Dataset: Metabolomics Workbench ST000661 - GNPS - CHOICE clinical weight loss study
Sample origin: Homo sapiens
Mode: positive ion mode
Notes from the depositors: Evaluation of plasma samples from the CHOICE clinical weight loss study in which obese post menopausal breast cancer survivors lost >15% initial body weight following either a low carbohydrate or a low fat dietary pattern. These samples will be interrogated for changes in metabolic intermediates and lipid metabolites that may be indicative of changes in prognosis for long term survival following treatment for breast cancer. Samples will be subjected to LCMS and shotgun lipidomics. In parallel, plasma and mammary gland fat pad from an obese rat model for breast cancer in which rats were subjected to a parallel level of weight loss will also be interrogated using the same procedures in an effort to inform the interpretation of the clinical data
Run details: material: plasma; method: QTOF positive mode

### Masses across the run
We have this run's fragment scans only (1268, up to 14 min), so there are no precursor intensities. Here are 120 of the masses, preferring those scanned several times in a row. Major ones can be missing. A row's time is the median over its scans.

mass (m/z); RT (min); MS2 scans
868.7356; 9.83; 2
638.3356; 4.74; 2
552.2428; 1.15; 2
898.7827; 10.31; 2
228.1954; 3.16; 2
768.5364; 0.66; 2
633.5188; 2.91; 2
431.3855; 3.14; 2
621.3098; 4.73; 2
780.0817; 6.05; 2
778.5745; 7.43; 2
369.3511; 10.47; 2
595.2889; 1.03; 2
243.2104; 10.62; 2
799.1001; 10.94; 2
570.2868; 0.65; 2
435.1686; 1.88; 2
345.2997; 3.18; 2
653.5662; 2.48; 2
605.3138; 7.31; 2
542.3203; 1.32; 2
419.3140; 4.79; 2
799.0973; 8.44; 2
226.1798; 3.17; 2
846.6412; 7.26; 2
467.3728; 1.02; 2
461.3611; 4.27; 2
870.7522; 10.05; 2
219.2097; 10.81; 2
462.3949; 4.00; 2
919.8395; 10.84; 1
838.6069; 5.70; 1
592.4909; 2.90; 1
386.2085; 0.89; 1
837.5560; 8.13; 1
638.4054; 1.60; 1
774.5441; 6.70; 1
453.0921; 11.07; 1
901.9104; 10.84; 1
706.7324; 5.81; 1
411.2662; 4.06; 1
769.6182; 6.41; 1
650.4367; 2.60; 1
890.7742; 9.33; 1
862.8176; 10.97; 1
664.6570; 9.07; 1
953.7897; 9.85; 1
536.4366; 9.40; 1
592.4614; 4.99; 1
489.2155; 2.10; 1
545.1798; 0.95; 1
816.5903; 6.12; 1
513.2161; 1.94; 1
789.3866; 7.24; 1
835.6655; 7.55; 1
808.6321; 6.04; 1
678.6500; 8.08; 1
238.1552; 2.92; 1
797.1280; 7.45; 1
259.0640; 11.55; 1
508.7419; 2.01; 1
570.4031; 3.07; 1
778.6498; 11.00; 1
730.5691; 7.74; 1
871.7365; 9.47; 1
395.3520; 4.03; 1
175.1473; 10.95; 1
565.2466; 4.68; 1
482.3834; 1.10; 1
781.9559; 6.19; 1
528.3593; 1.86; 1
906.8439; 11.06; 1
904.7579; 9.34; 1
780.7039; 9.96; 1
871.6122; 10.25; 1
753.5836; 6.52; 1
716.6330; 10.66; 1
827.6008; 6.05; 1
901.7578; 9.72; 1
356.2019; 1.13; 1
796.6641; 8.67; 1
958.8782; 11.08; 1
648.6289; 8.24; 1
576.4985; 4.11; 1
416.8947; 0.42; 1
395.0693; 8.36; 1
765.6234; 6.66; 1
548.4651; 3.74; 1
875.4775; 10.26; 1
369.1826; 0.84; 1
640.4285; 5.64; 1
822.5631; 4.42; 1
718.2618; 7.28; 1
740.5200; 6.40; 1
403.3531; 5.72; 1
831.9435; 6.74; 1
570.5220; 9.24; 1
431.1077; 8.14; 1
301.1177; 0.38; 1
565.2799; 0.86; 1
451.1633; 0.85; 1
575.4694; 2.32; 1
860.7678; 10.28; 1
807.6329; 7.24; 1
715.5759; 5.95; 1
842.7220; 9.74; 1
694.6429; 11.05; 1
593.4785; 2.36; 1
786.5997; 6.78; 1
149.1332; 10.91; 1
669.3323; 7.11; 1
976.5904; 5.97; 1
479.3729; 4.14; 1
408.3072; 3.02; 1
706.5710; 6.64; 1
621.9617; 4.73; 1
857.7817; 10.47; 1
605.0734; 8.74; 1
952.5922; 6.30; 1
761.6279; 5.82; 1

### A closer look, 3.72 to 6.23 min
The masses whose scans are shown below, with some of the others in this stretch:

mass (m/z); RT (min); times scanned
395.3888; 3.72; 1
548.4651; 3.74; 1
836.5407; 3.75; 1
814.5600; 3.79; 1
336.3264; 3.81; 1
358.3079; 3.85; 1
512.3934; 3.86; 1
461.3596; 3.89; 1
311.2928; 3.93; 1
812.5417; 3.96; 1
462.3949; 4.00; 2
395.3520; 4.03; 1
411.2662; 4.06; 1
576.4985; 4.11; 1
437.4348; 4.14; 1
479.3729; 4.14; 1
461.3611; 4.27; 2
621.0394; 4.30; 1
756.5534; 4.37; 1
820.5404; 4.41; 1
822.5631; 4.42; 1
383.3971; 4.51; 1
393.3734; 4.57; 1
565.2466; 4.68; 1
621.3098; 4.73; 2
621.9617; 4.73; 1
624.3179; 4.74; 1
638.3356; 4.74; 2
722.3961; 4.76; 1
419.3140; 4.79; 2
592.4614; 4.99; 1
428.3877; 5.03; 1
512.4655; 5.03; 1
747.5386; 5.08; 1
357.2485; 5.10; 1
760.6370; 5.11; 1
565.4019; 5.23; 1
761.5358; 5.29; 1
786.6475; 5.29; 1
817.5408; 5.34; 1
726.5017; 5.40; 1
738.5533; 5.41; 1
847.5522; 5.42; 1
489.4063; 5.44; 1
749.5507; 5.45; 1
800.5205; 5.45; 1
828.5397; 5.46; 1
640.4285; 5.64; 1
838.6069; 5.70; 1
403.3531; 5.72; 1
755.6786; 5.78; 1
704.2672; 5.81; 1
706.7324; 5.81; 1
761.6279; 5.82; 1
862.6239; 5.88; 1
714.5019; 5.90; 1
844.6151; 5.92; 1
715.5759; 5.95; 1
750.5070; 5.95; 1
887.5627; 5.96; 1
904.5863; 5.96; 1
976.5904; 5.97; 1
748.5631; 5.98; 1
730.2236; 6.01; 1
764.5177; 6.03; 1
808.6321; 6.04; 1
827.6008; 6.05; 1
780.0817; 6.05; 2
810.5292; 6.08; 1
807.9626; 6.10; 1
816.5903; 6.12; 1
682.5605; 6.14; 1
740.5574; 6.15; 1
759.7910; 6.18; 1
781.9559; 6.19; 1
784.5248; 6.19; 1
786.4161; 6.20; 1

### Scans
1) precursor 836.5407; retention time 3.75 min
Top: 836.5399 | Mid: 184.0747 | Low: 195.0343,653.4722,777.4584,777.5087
Best ion formula, uncertain: C46H79NO10P+.

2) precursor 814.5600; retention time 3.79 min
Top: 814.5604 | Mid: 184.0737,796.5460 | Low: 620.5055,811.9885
Likely the lipid PC 36:4;O2 (C44H80NO10P, [M+H]+).
Peak formulas, by exact mass:
- 814.5604 = precursor
- 796.5460 = C44H79NO9P+ (H2O lost)
- 184.0737 = C5H15NO4P+

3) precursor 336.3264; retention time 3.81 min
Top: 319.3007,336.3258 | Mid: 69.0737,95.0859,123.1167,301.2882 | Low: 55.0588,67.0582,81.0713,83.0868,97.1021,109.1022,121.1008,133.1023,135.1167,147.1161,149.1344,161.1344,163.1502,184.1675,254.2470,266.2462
Best ion formula, uncertain: C22H42NO+.
Peak formulas, by exact mass:
- 336.3258 = precursor
- 319.3007 = C22H39O+ (NH3 lost)
- 301.2882 = C22H37+ (H2O + NH3 lost)
- 254.2470 = C16H32NO+ (C6H10 lost)
- 147.1161 = C11H15+
- 135.1167 = C10H15+
- 133.1023 = C10H13+
- 123.1167 = C9H15+
- 121.1008 = C9H13+
- 109.1022 = C8H13+
- 97.1021 = C7H13+
- 95.0859 = C7H11+

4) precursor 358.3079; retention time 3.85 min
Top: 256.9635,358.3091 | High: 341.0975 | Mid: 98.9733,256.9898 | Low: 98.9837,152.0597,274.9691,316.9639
Best ion formula, uncertain: C22H41NNaO+. This ion alone may not settle the call. Some main peaks are unassigned, so the spectrum may be mixed.

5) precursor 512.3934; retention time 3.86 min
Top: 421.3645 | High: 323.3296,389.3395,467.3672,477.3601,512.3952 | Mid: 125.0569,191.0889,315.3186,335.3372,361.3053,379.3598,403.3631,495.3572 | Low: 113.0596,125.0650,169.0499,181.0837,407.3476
Composition C29H54NO6+; not identified further. This scan alone may not settle the call.

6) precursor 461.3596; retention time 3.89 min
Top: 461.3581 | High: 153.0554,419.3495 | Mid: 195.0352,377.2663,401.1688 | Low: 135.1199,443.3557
Neutral losses: C2H2O to 419.3495. Low-mass fragments fit 153.0554 C8H9O3+.

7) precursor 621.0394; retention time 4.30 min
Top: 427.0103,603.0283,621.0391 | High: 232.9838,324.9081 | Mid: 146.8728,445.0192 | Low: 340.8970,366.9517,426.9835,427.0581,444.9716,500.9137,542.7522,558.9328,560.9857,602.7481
Level 4: C17H20BrF3N6O11 | [M+H]+.
Peak formulas, by exact mass:
- 621.0391 = precursor
- 603.0283 = C17H19BrF3N6O10+ (H2O lost)
- 560.9857 = C14H13BrF3N6O10+ (C3H8O lost)

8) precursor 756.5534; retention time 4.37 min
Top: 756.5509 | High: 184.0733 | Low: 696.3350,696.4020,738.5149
C42H79NO8P+; most likely C42H78NO8P as [M+H]+. No structure assigned.
Peak formulas, by exact mass:
- 756.5509 = precursor
- 184.0733 = C5H15NO4P+

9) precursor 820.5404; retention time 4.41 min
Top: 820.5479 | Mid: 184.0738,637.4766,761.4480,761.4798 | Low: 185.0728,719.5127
Best ion formula, uncertain: C44H80NNaO9P+. This ion alone may not settle the call.
Peak formulas, by exact mass:
- 820.5479 = precursor
- 637.4766 = C41H66O3P+

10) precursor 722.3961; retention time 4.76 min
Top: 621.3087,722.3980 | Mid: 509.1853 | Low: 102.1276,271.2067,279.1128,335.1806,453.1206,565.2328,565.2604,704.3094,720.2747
Level 4: C40H48FN9O3 | [M+H]+.
Peak formulas, by exact mass:
- 722.3980 = precursor
- 621.3087 = C35H38FN8O2+
- 509.1853 = C27H22FN8O2+

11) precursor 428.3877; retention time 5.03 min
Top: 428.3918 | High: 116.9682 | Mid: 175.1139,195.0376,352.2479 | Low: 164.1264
Best ion formula, uncertain: C29H50NO+. This ion alone may not settle the call.

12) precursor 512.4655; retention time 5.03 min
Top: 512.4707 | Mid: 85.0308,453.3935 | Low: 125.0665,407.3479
Composition C31H62NO4+; not identified further.
Peak formulas, by exact mass:
- 512.4707 = precursor
- 453.3935 = C28H53O4+ (C3H9N lost)

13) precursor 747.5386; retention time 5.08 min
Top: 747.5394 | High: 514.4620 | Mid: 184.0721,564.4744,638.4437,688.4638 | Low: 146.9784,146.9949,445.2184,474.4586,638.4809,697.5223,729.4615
Likely the lipid SM 36:4;O2 (C41H77N2O6P, [M+Na]+).

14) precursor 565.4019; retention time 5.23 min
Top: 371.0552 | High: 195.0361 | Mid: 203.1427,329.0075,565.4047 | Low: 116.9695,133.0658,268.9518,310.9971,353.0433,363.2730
Composition C40H53O2+; not identified further. This scan alone may not settle the call. Some main peaks are unassigned, so the spectrum may be mixed.

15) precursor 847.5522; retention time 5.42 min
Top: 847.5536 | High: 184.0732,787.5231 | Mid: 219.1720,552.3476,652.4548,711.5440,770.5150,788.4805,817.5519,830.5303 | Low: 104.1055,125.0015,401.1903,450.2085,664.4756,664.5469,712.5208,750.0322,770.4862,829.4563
Neutral losses: NH3 to 830.5303, C3H9N to 788.4805.

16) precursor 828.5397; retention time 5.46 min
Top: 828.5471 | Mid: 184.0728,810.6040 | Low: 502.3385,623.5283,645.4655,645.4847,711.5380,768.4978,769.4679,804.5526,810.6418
Best ion formula, uncertain: C46H78NNaO8P+. The selected precursor is its M+2 isotope peak.

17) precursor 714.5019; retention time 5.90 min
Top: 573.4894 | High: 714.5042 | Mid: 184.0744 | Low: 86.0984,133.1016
Best ion formula, uncertain: C39H73NO8P+.
Peak formulas, by exact mass:
- 714.5042 = precursor
- 573.4894 = C37H65O4+
- 184.0744 = C5H15NO4P+

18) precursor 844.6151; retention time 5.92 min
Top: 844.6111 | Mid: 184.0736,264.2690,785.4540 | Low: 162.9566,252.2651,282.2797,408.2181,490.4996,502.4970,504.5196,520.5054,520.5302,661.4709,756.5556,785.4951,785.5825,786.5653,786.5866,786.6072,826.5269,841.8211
[M+H]+ of PC O-42:8, C50H86NO7P (rule-based lipid annotation).
Peak formulas, by exact mass:
- 785.5825 = C48H82O6P+ (C2H5NO lost)
- 502.4970 = C34H64NO+
- 490.4996 = C33H64NO+
- 408.2181 = C25H30NO4+
- 282.2797 = C18H36NO+
- 264.2690 = C18H34N+
- 184.0736 = C5H15NO4P+

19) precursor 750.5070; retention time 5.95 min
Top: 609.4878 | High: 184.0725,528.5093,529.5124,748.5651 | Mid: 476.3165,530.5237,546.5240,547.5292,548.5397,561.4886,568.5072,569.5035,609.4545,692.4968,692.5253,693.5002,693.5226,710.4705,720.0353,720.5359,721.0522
Best ion formula, uncertain: C42H73NO8P+.
Peak formulas, by exact mass:
- 609.4878 = C40H65O4+
- 609.4545 = C39H61O5+
- 561.4886 = C36H65O4+
- 548.5397 = C36H70NO2+
- 546.5240 = C36H68NO2+
- 476.3165 = C24H47NO6P+
- 184.0725 = C5H15NO4P+

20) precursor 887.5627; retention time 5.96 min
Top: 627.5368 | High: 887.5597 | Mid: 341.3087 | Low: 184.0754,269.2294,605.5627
Tentatively the lipid PI 38:4 (C47H83O13P, [M+H]+).
Peak formulas, by exact mass:
- 887.5597 = precursor
- 627.5368 = C41H71O4+

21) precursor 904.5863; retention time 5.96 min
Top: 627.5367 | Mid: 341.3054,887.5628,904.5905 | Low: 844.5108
Comes out with scan 20, and together they fit one molecule, C47H83O13P, as [M+H]+ there and [M+NH4]+ here. [M+NH4]+ of PI 38:4, C47H83O13P (rule-based lipid annotation). Sum composition; the individual chains are not resolved.
Peak formulas, by exact mass:
- 904.5905 = precursor
- 887.5628 = C47H84O13P+ (NH3 lost)
- 627.5367 = C41H71O4+
- 341.3054 = C21H41O3+

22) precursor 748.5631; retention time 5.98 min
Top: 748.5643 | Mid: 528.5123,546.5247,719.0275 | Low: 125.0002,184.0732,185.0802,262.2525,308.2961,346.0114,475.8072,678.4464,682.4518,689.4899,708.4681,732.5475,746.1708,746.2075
Best ion formula, uncertain: C44H79NO6P+. This scan alone may not settle the call.

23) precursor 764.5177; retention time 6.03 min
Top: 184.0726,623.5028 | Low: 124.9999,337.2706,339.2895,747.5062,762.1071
Composition C43H75NO8P+; not identified further.

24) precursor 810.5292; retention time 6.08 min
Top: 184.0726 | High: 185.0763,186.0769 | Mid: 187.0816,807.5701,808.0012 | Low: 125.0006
Composition C44H77NO10P+; not identified further. Likely class: Glycerophospholipids.
Ranked candidates:
- CCCCCCCCCCCCCCCC(=O)OCC(COP(=O)([O-])OCC[N+](C)(C)C)OC(=O)CCCC=CCC1C=CC(=O)C1=CC1OC1CCCCC as [M+H]+: 0.10
- CCCCCC(=O)C=CC=CCCCCCCCC(=O)OCC(COP(=O)(O)OCC[N+](C)(C)C)OC(=O)CCCCCCCCc1oc(CCC)c(C)c1C as [M+H]+: 0.09
- CCC=CCC(O)C=CC=CCCCCCCCC(=O)OC(COC(=O)CCCCCCCCc1oc(CCC)c(C)c1C)COP(=O)(O)OCC[N+](C)(C)C as [M+H]+: 0.07
- CCC=CCC=CC=CC(O)CCCCCCCC(=O)OC(COC(=O)CCCCCCCCc1oc(CCC)c(C)c1C)COP(=O)(O)OCC[N+](C)(C)C as [M+H]+: 0.07
- CCCCCC=CC=CC(=O)CCCCCCCC(=O)OCC(COP(=O)(O)OCC[N+](C)(C)C)OC(=O)CCCCCCCCc1oc(CCC)c(C)c1C as [M+H]+: 0.07
- none of these: 0.60
Peak formulas, by exact mass:
- 184.0726 = C5H15NO4P+
- 125.0006 = C2H6O4P+

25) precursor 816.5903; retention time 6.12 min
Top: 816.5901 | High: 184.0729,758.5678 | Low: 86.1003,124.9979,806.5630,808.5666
Lipid: PC O-40:8 (C48H82NO7P, [M+H]+). Only the total of carbons and double bonds is known.
Peak formulas, by exact mass:
- 816.5901 = precursor
- 184.0729 = C5H15NO4P+

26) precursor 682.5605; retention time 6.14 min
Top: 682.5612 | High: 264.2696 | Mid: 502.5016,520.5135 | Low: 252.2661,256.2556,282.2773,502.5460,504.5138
Likely the lipid HexCer 34:1;O2 (C40H77NO8, [M+H-H2O]+).
Peak formulas, by exact mass:
- 682.5612 = precursor
- 504.5138 = C34H66NO+
- 502.5016 = C34H64NO+
- 264.2696 = C18H34N+

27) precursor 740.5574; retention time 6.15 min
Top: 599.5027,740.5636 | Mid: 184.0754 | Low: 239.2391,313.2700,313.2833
Best ion formula, uncertain: C42H79NO7P+. This scan alone may not settle the call.
Peak formulas, by exact mass:
- 740.5636 = precursor
- 599.5027 = C39H67O4+
- 184.0754 = C12H10NO+

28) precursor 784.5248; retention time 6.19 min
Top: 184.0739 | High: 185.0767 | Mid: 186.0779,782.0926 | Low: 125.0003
Tentatively the lipid PC 34:6;O (C42H72NO9P, [M+NH4]+). The selected precursor is its M+1 isotope peak.

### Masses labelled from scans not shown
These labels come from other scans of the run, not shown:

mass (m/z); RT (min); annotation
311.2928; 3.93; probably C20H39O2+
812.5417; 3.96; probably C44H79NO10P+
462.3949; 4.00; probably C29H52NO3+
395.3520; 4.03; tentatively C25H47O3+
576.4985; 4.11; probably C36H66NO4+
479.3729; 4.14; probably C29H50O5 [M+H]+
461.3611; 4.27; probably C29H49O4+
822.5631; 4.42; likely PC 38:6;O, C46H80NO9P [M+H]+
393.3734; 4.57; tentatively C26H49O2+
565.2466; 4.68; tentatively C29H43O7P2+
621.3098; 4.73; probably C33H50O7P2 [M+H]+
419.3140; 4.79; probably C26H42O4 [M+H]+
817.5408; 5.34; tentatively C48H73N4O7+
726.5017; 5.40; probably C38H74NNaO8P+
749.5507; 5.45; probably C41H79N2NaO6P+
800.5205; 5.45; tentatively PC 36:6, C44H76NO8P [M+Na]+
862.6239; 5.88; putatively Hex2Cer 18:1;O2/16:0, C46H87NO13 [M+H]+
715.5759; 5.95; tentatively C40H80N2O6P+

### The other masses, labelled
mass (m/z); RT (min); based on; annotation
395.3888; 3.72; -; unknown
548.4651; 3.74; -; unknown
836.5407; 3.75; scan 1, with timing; tentatively C46H79NO10P+, though it may just be [M+Na]+ of the molecule that gives 814.5600 (likely PC 36:4;O2)
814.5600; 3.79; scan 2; likely PC 36:4;O2, C44H80NO10P [M+H]+
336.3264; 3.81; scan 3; tentatively C22H42NO+
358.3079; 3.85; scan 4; tentatively C22H41NNaO+ (the spectrum may be mixed)
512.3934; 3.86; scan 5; probably C29H54NO6+
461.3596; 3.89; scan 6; unknown
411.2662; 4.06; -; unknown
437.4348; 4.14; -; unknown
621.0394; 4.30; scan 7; probably C17H20BrF3N6O11 [M+H]+
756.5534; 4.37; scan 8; probably C42H78NO8P [M+H]+
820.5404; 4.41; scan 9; tentatively C44H80NNaO9P+
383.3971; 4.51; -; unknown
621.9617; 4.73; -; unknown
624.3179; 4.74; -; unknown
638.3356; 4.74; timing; probably [M+NH4]+ of the molecule that gives 621.3098 (C33H50O7P2)
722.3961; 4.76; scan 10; probably C40H48FN9O3 [M+H]+
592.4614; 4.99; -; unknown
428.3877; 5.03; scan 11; tentatively C29H50NO+
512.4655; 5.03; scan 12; C31H62NO4+
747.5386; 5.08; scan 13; likely SM 36:4;O2, C41H77N2O6P [M+Na]+
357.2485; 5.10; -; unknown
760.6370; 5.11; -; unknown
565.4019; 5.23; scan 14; probably C40H53O2+ (the spectrum may be mixed)
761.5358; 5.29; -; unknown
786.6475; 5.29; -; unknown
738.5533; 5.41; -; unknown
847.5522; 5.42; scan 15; unknown
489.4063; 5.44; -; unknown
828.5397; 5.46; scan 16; perhaps an isotope peak of C46H78NNaO8P+
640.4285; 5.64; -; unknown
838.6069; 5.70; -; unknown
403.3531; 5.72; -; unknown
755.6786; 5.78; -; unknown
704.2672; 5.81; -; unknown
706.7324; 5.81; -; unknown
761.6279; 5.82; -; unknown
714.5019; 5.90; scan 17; tentatively C39H73NO8P+
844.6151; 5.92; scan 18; PC O-42:8, C50H86NO7P [M+H]+
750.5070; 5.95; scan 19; tentatively C42H73NO8P+
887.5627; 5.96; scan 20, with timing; probably [M+H]+ of the molecule that gives 904.5863 (PI 38:4)
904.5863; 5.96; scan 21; PI 38:4, C47H83O13P [M+NH4]+
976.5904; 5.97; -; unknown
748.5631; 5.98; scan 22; tentatively C44H79NO6P+
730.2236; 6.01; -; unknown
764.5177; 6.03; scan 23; probably C43H75NO8P+
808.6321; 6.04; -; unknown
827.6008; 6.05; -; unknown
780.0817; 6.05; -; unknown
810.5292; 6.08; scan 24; C44H77NO10P+
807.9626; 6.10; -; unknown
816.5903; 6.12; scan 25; PC O-40:8, C48H82NO7P [M+H]+
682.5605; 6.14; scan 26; likely HexCer 34:1;O2, C40H77NO8 [M+H-H2O]+
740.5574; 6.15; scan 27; tentatively C42H79NO7P+
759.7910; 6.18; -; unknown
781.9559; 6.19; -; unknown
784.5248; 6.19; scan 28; perhaps an isotope peak of C42H76N2O9P+
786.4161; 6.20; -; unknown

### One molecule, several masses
- At 4.73 min, 2 masses probably come from one molecule, C33H50O7P2: 621.3098 [M+H]+ and 638.3356 [M+NH4]+.
- At 5.96 min, 2 masses probably come from one molecule, PI 38:4 (C47H83O13P): 904.5863 [M+NH4]+ and 887.5627 [M+H]+.